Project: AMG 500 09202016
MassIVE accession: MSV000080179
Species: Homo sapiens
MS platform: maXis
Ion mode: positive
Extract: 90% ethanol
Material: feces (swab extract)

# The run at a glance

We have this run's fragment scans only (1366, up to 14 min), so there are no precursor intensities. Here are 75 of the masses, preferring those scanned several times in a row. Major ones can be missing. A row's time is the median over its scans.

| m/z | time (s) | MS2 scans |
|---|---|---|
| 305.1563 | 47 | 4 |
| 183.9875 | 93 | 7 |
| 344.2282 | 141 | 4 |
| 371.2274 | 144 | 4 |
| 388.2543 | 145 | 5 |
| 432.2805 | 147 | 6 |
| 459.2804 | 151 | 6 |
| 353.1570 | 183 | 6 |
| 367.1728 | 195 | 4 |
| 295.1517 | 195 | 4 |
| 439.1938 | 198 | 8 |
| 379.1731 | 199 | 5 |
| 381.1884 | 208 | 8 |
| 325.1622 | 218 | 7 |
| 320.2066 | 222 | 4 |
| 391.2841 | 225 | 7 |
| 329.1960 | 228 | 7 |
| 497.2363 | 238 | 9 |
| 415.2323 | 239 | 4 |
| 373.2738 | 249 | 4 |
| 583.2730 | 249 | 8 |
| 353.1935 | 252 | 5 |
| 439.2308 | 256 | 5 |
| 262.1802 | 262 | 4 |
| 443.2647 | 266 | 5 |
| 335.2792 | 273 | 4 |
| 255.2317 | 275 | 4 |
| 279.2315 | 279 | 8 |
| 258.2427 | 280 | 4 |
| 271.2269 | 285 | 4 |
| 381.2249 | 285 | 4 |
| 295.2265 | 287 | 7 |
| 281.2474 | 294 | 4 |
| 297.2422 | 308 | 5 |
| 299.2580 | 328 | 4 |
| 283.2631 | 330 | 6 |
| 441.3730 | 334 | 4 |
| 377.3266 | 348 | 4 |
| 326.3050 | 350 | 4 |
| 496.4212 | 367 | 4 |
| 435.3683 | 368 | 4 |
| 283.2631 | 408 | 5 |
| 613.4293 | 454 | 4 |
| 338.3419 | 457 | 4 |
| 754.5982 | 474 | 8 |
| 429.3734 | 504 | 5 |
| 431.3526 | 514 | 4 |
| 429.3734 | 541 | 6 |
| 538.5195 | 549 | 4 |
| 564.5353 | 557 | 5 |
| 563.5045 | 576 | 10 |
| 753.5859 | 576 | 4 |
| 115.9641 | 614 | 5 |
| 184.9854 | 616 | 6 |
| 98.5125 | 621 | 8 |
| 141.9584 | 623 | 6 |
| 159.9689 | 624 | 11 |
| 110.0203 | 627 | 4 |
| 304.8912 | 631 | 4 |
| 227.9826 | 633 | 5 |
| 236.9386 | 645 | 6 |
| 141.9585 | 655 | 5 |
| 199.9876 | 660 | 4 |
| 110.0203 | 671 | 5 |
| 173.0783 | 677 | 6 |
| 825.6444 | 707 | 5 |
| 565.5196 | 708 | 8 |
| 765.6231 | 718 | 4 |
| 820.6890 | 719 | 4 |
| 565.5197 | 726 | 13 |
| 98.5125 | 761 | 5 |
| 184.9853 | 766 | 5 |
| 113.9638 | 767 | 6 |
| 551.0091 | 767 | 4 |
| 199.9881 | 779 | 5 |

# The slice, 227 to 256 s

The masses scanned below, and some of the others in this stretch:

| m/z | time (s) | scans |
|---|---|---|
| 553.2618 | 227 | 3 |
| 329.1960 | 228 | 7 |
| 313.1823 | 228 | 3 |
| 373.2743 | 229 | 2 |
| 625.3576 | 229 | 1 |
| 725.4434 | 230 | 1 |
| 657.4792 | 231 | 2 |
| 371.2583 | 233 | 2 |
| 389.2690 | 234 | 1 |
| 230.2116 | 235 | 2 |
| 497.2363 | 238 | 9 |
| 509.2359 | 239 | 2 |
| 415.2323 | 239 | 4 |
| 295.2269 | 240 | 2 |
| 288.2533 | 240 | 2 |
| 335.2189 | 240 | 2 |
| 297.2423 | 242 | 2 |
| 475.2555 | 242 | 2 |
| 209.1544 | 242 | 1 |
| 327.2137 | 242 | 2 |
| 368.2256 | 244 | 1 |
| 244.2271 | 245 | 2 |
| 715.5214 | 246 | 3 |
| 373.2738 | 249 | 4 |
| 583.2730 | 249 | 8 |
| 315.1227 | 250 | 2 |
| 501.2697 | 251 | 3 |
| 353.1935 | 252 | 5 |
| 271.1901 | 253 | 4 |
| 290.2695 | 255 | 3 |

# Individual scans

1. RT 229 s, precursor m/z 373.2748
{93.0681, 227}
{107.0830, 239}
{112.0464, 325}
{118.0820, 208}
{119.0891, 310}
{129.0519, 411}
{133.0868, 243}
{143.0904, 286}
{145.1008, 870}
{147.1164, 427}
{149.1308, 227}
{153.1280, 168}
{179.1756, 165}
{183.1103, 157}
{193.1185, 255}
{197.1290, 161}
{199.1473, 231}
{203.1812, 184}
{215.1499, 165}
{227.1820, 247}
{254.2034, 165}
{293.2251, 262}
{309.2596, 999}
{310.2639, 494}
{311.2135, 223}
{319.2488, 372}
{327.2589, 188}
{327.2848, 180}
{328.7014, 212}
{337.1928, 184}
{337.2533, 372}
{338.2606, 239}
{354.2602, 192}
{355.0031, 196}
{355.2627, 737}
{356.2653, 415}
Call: Tentative composition C24H37O3+.

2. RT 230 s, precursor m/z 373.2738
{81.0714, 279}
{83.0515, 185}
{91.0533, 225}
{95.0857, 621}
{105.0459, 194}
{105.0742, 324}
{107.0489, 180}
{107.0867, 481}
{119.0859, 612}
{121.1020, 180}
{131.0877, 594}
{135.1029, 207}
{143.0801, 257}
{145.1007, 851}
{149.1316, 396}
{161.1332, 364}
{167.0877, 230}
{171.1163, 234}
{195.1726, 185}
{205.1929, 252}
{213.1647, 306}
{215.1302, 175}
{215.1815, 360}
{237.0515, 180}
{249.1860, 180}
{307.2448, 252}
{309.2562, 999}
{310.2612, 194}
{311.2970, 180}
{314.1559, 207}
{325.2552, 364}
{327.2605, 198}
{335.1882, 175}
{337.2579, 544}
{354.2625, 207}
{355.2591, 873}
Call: The ion is C24H37O3+.

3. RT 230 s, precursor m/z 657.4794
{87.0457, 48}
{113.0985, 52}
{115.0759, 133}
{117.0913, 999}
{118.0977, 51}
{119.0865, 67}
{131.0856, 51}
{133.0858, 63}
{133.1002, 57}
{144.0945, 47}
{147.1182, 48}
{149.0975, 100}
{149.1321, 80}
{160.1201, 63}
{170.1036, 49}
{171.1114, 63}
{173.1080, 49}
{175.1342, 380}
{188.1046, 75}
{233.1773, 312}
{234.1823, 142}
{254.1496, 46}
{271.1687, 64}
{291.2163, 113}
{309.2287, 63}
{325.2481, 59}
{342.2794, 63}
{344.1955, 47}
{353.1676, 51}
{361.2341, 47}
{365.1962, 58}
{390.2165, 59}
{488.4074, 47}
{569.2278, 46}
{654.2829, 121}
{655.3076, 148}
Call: [M+H]+ of C33H68O12; a weak lead is PPG (11), CC(O)COC(C)COC(C)COC(C)COC(C)COC(C)COC(C)COC(C)COC(C)COC(C)COC(C)CO or something close to it. Estimated probability 0.58.
Fragment ions: 291.2163 C15H31O5+; 271.1687 C18H23O2+; 149.1321 C11H17+; 133.1002 C10H13+; 133.0858 C6H13O3+; 131.0856 C10H11+; 117.0913 C6H13O2+; 115.0759 C6H11O2+
Ranked candidates for C33H68O12 [M+H]+: PPG (11), CC(O)COC(C)COC(C)COC(C)COC(C)COC(C)COC(C)COC(C)COC(C)COC(C)COC(C)CO: 0.43; none of these: 0.57

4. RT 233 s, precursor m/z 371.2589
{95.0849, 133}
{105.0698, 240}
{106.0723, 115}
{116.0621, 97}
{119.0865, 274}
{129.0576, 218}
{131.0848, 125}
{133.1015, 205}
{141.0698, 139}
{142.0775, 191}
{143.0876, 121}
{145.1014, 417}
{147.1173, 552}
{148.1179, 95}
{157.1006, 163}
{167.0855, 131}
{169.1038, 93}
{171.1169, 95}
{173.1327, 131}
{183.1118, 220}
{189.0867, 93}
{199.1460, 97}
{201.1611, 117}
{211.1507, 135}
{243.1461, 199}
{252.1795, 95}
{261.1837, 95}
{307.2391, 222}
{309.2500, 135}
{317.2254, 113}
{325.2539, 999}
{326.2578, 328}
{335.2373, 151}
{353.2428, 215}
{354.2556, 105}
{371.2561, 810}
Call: The ion is C24H35O3+.

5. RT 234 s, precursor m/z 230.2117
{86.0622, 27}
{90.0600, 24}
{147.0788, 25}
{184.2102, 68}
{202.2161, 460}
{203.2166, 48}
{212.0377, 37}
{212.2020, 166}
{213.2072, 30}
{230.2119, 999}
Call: C13H28NO2+; most likely C13H27NO2 as [M+H]+. No structure assigned. A better scan would help confirm this. Estimated probability 0.85.
Fragment ions: 230.2119 C13H28NO2+ precursor; 202.2161 C12H28NO+ (loss of CO)

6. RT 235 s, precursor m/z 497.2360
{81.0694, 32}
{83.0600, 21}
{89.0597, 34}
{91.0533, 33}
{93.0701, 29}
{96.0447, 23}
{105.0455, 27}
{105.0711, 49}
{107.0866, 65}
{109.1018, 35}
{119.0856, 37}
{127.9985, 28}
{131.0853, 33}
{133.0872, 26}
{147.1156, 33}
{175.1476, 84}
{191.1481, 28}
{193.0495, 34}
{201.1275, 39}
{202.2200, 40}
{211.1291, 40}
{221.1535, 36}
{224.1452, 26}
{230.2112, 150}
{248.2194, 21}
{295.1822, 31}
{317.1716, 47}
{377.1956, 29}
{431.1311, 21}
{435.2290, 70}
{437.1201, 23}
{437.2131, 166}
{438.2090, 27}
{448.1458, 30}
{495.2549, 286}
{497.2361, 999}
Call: Tentative composition C23H38NaO10+.

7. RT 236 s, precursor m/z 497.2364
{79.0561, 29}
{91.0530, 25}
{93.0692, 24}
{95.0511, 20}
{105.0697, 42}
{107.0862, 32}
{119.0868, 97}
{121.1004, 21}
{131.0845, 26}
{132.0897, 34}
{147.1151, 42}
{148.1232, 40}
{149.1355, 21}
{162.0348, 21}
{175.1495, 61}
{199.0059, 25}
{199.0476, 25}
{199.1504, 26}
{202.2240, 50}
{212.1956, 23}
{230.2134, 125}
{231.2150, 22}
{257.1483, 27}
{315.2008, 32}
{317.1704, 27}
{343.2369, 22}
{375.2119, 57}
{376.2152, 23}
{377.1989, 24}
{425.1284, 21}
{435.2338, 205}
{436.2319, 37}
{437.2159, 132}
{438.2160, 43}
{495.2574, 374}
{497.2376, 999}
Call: Neutral losses: C2H4O2 to 437.2159. Fragments with one fitting formula: 105.0697 C8H9+. No confident formula. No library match.

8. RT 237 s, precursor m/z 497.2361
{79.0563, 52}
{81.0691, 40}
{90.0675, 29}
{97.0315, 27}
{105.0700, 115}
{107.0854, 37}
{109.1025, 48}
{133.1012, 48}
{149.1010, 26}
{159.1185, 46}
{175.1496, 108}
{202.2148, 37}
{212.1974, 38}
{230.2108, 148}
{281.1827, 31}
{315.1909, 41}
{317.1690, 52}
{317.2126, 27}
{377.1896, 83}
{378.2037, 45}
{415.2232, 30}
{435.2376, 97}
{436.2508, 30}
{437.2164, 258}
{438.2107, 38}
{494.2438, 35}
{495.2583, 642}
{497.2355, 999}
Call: Fragments with one fitting formula: 133.1012 C10H13+, 107.0854 C8H11+, 105.0700 C8H9+. No confident formula. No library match.

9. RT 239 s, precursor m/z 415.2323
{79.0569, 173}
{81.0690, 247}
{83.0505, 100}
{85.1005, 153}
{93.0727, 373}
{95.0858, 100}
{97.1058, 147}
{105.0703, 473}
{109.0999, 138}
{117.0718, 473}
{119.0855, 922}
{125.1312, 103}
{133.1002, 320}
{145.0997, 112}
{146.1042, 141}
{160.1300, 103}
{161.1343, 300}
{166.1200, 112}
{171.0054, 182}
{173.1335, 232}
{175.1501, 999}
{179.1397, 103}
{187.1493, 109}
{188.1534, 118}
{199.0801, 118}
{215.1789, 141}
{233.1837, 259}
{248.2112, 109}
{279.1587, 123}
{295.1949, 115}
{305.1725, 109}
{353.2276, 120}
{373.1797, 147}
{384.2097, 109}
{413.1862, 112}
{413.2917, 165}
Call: Tentative composition C21H35O8+. Much of the strong signal is not assigned to this ion.

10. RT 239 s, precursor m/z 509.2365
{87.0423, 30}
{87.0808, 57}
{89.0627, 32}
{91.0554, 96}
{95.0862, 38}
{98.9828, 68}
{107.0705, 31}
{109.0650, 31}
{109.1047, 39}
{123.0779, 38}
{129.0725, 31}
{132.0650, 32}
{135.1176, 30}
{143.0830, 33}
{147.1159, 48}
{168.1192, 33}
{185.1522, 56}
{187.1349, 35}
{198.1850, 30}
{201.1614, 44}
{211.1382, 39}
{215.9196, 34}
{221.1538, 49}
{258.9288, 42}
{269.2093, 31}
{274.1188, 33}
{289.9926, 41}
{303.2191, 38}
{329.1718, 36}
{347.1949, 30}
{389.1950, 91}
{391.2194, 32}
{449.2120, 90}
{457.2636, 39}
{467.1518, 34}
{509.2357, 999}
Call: Tentative composition C24H38NaO10+.

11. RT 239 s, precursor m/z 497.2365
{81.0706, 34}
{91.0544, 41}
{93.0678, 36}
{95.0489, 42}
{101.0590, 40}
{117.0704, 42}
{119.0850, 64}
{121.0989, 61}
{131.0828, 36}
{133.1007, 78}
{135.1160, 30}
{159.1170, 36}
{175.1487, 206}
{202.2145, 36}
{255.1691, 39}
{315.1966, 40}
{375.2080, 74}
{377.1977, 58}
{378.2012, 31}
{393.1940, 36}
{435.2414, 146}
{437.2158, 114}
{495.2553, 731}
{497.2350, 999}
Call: Tentative composition C23H38NaO10+.

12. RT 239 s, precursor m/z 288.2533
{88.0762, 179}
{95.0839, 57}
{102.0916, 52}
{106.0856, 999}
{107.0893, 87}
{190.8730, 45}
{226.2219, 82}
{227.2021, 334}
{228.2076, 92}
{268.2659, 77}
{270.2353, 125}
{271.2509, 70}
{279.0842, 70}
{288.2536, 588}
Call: C16H34NO3+; most likely C16H33NO3 as [M+H]+. No structure assigned. Estimated probability 0.92. Class: Carboxylic acids and derivatives. A better scan would help confirm this.
Fragment ions: 288.2536 C16H34NO3+ precursor; 106.0856 C4H12NO2+; 102.0916 C5H12NO+; 88.0762 C4H10NO+

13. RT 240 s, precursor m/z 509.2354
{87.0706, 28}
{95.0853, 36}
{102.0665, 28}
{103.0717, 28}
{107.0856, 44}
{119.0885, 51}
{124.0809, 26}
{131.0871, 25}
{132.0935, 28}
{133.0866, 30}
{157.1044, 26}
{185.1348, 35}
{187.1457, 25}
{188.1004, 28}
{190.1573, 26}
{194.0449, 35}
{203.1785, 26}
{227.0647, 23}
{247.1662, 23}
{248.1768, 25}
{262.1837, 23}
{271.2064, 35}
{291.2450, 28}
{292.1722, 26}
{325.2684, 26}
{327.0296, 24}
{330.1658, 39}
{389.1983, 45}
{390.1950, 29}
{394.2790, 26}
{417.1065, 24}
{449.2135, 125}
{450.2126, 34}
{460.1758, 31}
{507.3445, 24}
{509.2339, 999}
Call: Neutral losses: C2H4O2 to 449.2135. Fragments with one fitting formula: 107.0856 C8H11+, 102.0665 C3H8N3O+, 95.0853 C7H11+. No confident formula. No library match.

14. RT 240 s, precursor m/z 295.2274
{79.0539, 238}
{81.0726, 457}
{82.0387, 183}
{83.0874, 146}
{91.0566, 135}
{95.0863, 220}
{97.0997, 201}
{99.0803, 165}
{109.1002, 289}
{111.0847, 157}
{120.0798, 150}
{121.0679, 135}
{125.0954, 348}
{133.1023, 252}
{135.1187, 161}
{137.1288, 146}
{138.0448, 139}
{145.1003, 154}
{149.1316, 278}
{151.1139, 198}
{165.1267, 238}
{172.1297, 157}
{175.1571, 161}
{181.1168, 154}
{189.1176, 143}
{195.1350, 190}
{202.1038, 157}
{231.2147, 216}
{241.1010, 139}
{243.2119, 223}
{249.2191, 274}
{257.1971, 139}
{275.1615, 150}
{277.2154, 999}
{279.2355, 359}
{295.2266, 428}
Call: Fragments with one fitting formula: 99.0803 C6H11O+, 79.0539 C6H7+. No confident formula. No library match.

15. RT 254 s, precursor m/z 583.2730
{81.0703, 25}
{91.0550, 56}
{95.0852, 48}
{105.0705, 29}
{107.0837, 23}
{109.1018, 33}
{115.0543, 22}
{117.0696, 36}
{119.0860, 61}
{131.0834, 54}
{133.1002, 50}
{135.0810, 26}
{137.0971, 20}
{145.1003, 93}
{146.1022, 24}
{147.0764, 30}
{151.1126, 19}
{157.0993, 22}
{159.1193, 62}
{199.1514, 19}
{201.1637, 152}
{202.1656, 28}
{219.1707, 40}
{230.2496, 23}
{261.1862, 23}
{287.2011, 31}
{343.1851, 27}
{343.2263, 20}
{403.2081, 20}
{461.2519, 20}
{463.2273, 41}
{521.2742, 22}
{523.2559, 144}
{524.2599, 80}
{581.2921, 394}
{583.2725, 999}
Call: Fragments with one fitting formula: 147.0764 C5H11N2O3+, 119.0860 C9H11+, 117.0696 C9H9+, 115.0543 C9H7+, 95.0852 C7H11+, 81.0703 C6H9+. No confident formula. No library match.

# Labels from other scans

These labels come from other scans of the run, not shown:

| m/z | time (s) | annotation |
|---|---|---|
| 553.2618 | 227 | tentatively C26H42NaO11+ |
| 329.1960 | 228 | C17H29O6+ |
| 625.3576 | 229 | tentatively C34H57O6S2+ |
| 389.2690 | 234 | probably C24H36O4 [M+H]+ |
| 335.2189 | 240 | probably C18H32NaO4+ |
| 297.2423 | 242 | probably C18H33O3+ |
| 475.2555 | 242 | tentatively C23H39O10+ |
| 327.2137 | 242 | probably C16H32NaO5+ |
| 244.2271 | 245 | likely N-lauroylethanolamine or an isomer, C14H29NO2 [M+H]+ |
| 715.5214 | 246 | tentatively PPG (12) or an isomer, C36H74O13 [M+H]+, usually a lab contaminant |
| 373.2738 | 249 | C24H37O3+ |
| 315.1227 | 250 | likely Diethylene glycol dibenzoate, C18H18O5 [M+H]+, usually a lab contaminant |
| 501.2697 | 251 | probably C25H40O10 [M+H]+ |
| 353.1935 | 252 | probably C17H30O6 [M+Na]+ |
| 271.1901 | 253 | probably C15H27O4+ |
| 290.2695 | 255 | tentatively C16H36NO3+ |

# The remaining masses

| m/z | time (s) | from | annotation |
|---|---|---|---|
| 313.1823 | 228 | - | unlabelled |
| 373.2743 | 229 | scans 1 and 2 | tentatively C24H37O3+ |
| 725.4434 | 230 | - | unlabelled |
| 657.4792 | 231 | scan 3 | tentatively PPG (11) or an isomer, C33H68O12 [M+H]+, usually a lab contaminant |
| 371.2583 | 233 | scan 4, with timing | probably [M+H-H2O]+ of the molecule that gives 389.2690 (C24H36O4) |
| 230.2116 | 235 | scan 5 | probably C13H27NO2 [M+H]+ |
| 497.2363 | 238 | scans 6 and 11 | tentatively C23H38NaO10+ |
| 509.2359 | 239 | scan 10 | tentatively C24H38NaO10+ |
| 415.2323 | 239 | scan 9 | tentatively C21H35O8+ (the spectrum may be mixed) |
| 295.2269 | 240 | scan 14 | unlabelled |
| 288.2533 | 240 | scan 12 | probably C16H33NO3 [M+H]+ |
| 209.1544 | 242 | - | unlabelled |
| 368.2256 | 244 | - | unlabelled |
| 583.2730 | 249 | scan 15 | unlabelled |

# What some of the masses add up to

- At 234 s, 2 masses probably come from one molecule, C24H36O4: 389.2690 [M+H]+ and 371.2583 [M+H-H2O]+.